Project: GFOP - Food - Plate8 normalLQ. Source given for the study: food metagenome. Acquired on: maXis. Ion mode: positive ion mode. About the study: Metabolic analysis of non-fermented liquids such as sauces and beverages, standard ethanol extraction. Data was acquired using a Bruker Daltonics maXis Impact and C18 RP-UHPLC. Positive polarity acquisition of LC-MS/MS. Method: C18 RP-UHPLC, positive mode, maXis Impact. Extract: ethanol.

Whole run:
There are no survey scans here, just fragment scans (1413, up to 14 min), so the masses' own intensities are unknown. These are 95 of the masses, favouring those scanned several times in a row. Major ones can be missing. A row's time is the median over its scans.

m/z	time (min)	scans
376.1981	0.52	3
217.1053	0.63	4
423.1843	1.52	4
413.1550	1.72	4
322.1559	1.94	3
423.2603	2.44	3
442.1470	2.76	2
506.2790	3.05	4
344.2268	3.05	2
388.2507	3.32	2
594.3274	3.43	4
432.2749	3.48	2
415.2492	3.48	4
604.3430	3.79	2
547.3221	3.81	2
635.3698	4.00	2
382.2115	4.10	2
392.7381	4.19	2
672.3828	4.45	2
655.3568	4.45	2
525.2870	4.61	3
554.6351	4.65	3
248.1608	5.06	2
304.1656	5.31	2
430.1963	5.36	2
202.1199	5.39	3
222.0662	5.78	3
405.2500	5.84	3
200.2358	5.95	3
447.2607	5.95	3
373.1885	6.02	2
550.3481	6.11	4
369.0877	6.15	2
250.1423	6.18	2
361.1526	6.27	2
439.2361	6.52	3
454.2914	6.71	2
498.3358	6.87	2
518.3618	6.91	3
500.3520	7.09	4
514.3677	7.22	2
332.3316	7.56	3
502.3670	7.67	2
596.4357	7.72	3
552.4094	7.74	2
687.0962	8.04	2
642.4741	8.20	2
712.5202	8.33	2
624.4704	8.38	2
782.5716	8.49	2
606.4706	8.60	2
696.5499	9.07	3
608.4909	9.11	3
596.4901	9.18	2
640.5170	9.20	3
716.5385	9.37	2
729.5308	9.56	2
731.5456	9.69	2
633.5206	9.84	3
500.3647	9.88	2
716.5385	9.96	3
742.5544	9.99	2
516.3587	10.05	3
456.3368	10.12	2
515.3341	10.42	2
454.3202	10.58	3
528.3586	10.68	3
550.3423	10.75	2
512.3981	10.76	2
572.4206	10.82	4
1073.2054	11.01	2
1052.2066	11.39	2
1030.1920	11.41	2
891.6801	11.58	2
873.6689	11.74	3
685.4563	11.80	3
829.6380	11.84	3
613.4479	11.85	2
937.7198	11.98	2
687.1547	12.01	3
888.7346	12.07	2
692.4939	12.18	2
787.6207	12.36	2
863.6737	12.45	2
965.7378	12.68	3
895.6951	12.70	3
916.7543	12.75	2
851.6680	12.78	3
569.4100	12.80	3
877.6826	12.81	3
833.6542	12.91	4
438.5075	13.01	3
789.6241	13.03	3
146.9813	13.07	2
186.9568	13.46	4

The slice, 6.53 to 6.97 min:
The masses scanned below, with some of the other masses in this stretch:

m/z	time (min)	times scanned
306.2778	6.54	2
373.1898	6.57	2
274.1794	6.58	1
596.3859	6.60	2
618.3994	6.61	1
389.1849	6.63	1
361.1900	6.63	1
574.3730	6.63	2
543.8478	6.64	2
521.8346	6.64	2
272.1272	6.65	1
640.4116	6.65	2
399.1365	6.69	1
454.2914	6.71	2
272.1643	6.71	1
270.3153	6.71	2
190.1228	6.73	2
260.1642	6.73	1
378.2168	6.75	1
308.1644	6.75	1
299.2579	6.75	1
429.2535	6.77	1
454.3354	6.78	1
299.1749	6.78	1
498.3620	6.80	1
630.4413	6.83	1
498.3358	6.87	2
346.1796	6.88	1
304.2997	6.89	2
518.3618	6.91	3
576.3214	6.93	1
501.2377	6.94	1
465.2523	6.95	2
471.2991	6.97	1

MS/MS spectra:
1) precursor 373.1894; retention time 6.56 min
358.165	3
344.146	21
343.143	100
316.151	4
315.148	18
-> Ion formula probably C24H25N2O2+. Confidence 0.65.
Peaks:
- 315.148: C21H19N2O+ loss of C3H6O
- 343.143: C22H19N2O2+ loss of C2H6

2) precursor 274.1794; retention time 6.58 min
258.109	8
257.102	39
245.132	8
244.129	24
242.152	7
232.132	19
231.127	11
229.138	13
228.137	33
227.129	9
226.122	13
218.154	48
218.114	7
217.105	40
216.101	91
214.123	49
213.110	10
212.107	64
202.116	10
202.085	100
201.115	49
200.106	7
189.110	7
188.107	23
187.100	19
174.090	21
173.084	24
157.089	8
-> Ion formula probably C17H24NO2+. Confidence 0.73.
Peaks:
- 188.107: C12H14NO+ loss of C5H10O
- 200.106: C13H14NO+ loss of C4H10O
- 202.085: C12H12NO2+ loss of C5H12
- 212.107: C14H14NO+
- 214.123: C14H16NO+ loss of C3H8O
- 216.101: C13H14NO2+ loss of C4H10
- 218.154: C14H20NO+ loss of C3H4O
- 226.122: C15H16NO+
- 228.137: C15H18NO+ loss of C2H6O
- 242.152: C16H20NO+ loss of CH4O

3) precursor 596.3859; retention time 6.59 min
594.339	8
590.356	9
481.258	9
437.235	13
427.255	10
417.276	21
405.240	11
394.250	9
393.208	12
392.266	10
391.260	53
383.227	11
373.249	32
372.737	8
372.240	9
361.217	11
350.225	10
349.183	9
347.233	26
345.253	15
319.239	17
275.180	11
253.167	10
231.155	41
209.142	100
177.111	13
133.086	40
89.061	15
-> Ion formula probably C32H54NO9+. This spectrum alone may not be enough to confirm it. Confidence 0.60.
Possible structures for C32H53NO9 [M+H]+ (probability):
- 0.06 CC(=O)NC1C(OC2CC3C4CCC(C(C)CCC(=O)O)C4(C)CCC3C3(C)CCC(O)CC23)OC(CO)C(O)C1O
- 0.04 CC(=O)NC1C(OC2CCC3(C)C(C2)CC(O)C2C3CCC3(C)C(C(C)CCC(=O)O)CCC23)OC(CO)C(O)C1O
- 0.03 CC(=O)NC1C(OC2CC3CC(O)CCC3(C)C3CCC4(C)C(C(C)CCC(=O)O)CCC4C23)OC(CO)C(O)C1O
- 0.03 CC(=O)NC1C(OC2CCC3(C)C(CCC4C3CC(O)C3(C)C(C(C)CCC(=O)O)CCC43)C2)OC(CO)C(O)C1O
- 0.84 other
Peaks:
- 253.167: C11H25O6+
- 275.180: C21H23+
- 372.240: C19H34NO6+
- 383.227: C17H35O9+

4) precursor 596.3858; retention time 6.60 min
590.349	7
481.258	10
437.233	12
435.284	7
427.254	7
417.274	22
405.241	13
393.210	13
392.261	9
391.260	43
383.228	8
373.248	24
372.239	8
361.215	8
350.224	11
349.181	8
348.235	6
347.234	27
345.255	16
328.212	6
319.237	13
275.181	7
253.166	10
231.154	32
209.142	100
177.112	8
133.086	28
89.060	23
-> Ion formula probably C32H54NO9+. This spectrum alone may not be enough to confirm it. Confidence 0.60.
Possible structures for C32H53NO9 [M+H]+ (probability):
- 0.06 CC(=O)NC1C(OC2CC3C4CCC(C(C)CCC(=O)O)C4(C)CCC3C3(C)CCC(O)CC23)OC(CO)C(O)C1O
- 0.04 CC(=O)NC1C(OC2CCC3(C)C(C2)CC(O)C2C3CCC3(C)C(C(C)CCC(=O)O)CCC23)OC(CO)C(O)C1O
- 0.03 CC(=O)NC1C(OC2CC3CC(O)CCC3(C)C3CCC4(C)C(C(C)CCC(=O)O)CCC4C23)OC(CO)C(O)C1O
- 0.03 CC(=O)NC1C(OC2CCC3(C)C(CCC4C3CC(O)C3(C)C(C(C)CCC(=O)O)CCC43)C2)OC(CO)C(O)C1O
- 0.84 other
Peaks:
- 253.166: C11H25O6+
- 275.181: C21H23+
- 328.212: C17H30NO5+
- 372.239: C19H34NO6+
- 383.228: C17H35O9+
- 393.210: C18H33O9+

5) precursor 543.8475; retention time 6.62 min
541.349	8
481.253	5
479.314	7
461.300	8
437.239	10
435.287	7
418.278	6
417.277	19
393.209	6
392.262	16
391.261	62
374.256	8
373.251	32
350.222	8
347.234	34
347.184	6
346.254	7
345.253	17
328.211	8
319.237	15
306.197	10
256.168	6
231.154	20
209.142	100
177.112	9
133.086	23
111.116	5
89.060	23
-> Low-mass fragments fit 111.116 C8H15+, 89.060 C4H9O2+. Commonly read as 89.060 (polyethylene glycol unit), though other structures fit. Formula: undetermined. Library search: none.

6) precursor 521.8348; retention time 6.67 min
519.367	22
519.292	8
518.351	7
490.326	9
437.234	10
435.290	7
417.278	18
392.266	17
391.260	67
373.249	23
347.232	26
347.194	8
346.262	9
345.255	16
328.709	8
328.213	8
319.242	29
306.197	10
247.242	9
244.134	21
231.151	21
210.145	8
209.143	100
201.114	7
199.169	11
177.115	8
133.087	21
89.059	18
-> Low-mass fragments fit 89.059 C4H9O2+. Commonly read as 89.059 (polyethylene glycol unit), though other structures fit. Formula: undetermined. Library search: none.

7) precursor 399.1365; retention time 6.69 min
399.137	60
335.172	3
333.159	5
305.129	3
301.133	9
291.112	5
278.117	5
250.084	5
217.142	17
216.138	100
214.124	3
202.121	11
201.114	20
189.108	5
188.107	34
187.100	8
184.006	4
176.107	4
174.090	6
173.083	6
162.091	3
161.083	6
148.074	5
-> Candidate ion formulas, none certain: C21H23N2O4S+, score 0.24. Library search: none.

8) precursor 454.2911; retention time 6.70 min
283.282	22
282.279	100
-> Ion formula C21H45NO7P+; adduct and structure open. Confidence 0.97. Class: Glycerophospholipids.
Possible structures for C21H44NO7P [M+H]+ (probability):
- 0.18 GPNAE 16:0, CCCCCCCCCCCCCCCC(=O)NCCOP(=O)(O)OCC(O)CO
- 0.82 other
Peaks:
- 282.279: C18H36NO+

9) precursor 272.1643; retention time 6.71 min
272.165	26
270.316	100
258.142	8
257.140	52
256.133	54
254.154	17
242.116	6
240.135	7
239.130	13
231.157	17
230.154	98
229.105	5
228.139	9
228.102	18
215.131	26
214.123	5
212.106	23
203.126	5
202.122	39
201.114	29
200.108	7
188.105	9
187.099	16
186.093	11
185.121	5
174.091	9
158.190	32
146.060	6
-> Ion C17H22NO2+, likely [M+H]+ of C17H21NO2; structure open. Confidence 0.98.
Peaks:
- 146.060: C9H8NO+
- 174.091: C11H12NO+ loss of C6H10O
- 186.093: C12H12NO+ loss of C5H10O
- 200.108: C13H14NO+ loss of C4H8O
- 202.122: C13H16NO+ loss of C4H6O
- 212.106: C14H14NO+ loss of C3H8O
- 214.123: C14H16NO+ loss of C3H6O
- 228.102: C14H14NO2+ loss of C3H8
- 228.139: C15H18NO+ loss of C2H4O
- 230.154: C15H20NO+ loss of C2H2O
- 242.116: C15H16NO2+ loss of C2H6
- 254.154: C17H20NO+ loss of H2O
- 256.133: C16H18NO2+ loss of CH4
- 272.165: C17H22NO2+ precursor

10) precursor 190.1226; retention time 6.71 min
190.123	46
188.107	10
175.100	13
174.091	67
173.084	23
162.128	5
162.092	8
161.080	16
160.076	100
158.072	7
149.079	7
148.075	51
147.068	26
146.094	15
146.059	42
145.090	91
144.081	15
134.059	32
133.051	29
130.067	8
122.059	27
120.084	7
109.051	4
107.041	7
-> Ion C12H16NO+, likely [M+H]+ of C12H15NO; structure open. Confidence 0.86.
Possible structures for C12H15NO [M+H]+ (probability):
- 0.17 2,2,4-trimethyl-1H-quinolin-6-ol, CC1=CC(C)(C)Nc2ccc(O)cc21
- 0.07 2,2,4-trimethyl-1H-quinolin-7-ol, CC1=CC(C)(C)Nc2cc(O)ccc21
- 0.76 other
Peaks:
- 134.059: C8H8NO+ loss of C4H8
- 144.081: C10H10N+ loss of C2H6O
- 146.059: C9H8NO+ loss of C3H8
- 148.075: C9H10NO+ loss of C3H6
- 160.076: C10H10NO+ loss of C2H6
- 162.092: C10H12NO+ loss of C2H4
- 162.128: C11H16N+ loss of CO
- 174.091: C11H12NO+ loss of CH4
- 190.123: C12H16NO+ precursor

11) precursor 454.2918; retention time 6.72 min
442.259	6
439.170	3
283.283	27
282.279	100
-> A weak lead: LPE 16:0, C21H44NO7P, [M+H]+. This scan alone may not settle the call. Confidence 0.63.
Peaks:
- 282.279: C18H36NO+

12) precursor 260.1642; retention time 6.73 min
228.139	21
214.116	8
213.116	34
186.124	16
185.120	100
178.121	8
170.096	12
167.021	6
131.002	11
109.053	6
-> Ion formula probably C16H22NO2+. Confidence 0.59.
Peaks:
- 170.096: C12H12N+ loss of C4H10O2
- 228.139: C15H18NO+ loss of CH4O

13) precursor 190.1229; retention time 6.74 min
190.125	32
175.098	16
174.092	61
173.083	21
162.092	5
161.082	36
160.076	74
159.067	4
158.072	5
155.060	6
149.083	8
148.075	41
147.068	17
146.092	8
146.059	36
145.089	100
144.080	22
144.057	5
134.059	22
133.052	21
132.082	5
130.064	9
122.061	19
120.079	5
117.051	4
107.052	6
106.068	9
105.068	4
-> Ion C12H16NO+, likely [M+H]+ of C12H15NO; structure open. Confidence 0.86.
Possible structures for C12H15NO [M+H]+ (probability):
- 0.17 2,2,4-trimethyl-1H-quinolin-6-ol, CC1=CC(C)(C)Nc2ccc(O)cc21
- 0.07 2,2,4-trimethyl-1H-quinolin-7-ol, CC1=CC(C)(C)Nc2cc(O)ccc21
- 0.76 other
Peaks:
- 122.061: C7H8NO+ loss of C5H8
- 130.064: C9H8N+ loss of C3H8O
- 132.082: C9H10N+ loss of C3H6O
- 134.059: C8H8NO+ loss of C4H8
- 144.080: C10H10N+ loss of C2H6O
- 146.059: C9H8NO+ loss of C3H8
- 148.075: C9H10NO+ loss of C3H6
- 160.076: C10H10NO+ loss of C2H6
- 162.092: C10H12NO+ loss of C2H4
- 174.092: C11H12NO+ loss of CH4
- 190.125: C12H16NO+ precursor

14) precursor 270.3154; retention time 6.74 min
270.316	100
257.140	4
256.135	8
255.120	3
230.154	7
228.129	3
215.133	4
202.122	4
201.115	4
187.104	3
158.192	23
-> Ion formula probably C18H40N+.

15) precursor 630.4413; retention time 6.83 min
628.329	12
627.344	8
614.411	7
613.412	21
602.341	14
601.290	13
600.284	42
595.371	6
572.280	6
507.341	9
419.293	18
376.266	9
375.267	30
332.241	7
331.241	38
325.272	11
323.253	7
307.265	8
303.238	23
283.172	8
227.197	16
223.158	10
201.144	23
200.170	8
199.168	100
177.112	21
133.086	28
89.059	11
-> Neutral losses: NH3 to 613.412. Low-mass fragments fit 89.059 C4H9O2+. Formula: undetermined. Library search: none.

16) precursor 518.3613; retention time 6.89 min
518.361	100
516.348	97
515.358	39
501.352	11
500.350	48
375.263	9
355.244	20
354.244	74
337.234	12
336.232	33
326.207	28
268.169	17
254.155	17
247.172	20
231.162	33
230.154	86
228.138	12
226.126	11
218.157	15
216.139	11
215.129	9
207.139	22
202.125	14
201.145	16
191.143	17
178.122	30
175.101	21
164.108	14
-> Neutral losses: H2O to 500.350. Candidate ion formulas, none certain: C34H48NO3+, score 0.66; C29H48N3O5+, score 0.23. Under C34H48NO3+: assigned ions: 500.350 C34H46NO2+, 355.244 C27H31+, 354.244 C23H32NO2+, 336.232 C23H30NO+, 268.169 C18H22NO+, 254.155 C17H20NO+, 247.172 C16H23O2+, 230.154 C15H20NO+, 228.138 C15H18NO+, 216.139 C14H18NO+, 207.139 C13H19O2+, 202.125 C13H16NO+, 191.143 C13H19O+, 178.122 C11H16NO+, 164.108 C10H14NO+. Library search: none.

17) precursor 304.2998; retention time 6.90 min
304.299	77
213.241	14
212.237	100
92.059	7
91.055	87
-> Benzododecinium, CCCCCCCCCCCC[N+](C)(C)Cc1ccccc1 or a close isomer (C21H38N, [M]+). Confidence 0.97. Class: Benzene and substituted derivatives.
Peaks:
- 91.055: C7H7+
- 212.237: C14H30N+ loss of C7H8
- 304.299: C21H38N+ precursor

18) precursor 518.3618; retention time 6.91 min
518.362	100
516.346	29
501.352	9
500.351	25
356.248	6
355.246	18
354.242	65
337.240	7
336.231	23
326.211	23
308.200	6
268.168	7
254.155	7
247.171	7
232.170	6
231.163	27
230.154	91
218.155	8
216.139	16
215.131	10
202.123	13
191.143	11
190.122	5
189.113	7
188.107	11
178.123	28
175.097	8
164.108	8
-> Neutral losses: H2O to 500.351. Candidate ion formulas, none certain: C27H53NO6P+, score 0.53; C34H48NO3+, score 0.39. Top candidate: [M+H]+ of C27H52NO6P. Under C27H53NO6P+: assigned product ions: 500.351 C27H51NO5P+, 354.242 C16H37NO5P+, 336.231 C16H35NO4P+, 326.211 C14H33NO5P+, 308.200 C14H31NO4P+, 247.171 C16H23O2+, 232.170 C15H22NO+, 230.154 C15H20NO+, 218.155 C14H20NO+, 216.139 C14H18NO+, 202.123 C13H16NO+, 191.143 C13H19O+, 190.122 C12H16NO+, 188.107 C12H14NO+, 178.123 C11H16NO+, 164.108 C10H14NO+. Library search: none.

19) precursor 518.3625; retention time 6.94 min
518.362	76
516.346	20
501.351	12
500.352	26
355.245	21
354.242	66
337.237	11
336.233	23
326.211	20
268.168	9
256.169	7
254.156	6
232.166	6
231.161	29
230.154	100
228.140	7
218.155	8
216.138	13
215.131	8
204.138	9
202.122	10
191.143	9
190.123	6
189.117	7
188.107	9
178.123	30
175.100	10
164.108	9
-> Neutral losses: H2O to 500.352. Candidate ion formulas, none certain: C34H48NO3+, score 0.78; C29H48N3O5+, score 0.20. Under C34H48NO3+: assigned ions: 500.352 C34H46NO2+, 354.242 C23H32NO2+, 336.233 C23H30NO+, 326.211 C21H28NO2+, 268.168 C18H22NO+, 256.169 C17H22NO+, 254.156 C17H20NO+, 230.154 C15H20NO+, 228.140 C15H18NO+, 218.155 C14H20NO+, 216.138 C14H18NO+, 204.138 C13H18NO+, 202.122 C13H16NO+, 191.143 C13H19O+, 190.123 C12H16NO+, 188.107 C12H14NO+, 178.123 C11H16NO+, 164.108 C10H14NO+. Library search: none.

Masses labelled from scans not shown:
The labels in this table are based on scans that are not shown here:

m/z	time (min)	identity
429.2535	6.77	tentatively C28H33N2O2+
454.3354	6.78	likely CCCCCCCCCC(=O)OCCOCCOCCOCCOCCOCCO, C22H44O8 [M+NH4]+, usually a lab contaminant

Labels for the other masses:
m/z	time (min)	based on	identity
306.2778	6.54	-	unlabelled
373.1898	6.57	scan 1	tentatively C24H25N2O2+
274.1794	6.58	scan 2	tentatively C17H24NO2+
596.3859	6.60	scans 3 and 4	tentatively C32H54NO9+
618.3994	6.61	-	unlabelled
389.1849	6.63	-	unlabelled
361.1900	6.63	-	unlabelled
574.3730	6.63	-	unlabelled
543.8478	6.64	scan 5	unlabelled
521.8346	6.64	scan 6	unlabelled
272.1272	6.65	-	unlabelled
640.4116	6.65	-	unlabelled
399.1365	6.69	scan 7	unlabelled
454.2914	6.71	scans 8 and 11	tentatively LPE 16:0, C21H44NO7P [M+H]+
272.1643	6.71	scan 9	probably C17H21NO2 [M+H]+
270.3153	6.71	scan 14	tentatively C18H40N+
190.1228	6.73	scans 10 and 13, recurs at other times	probably C12H15NO [M+H]+ (perhaps background, or a peak's tail)
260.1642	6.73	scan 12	tentatively C16H22NO2+
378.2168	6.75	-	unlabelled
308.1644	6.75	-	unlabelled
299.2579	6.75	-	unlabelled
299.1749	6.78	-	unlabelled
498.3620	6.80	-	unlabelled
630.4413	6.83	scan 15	unlabelled
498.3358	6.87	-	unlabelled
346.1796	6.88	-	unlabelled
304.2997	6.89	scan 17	Benzododecinium or an isomer, C21H38N [M]+, usually a lab contaminant
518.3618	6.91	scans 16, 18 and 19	unlabelled
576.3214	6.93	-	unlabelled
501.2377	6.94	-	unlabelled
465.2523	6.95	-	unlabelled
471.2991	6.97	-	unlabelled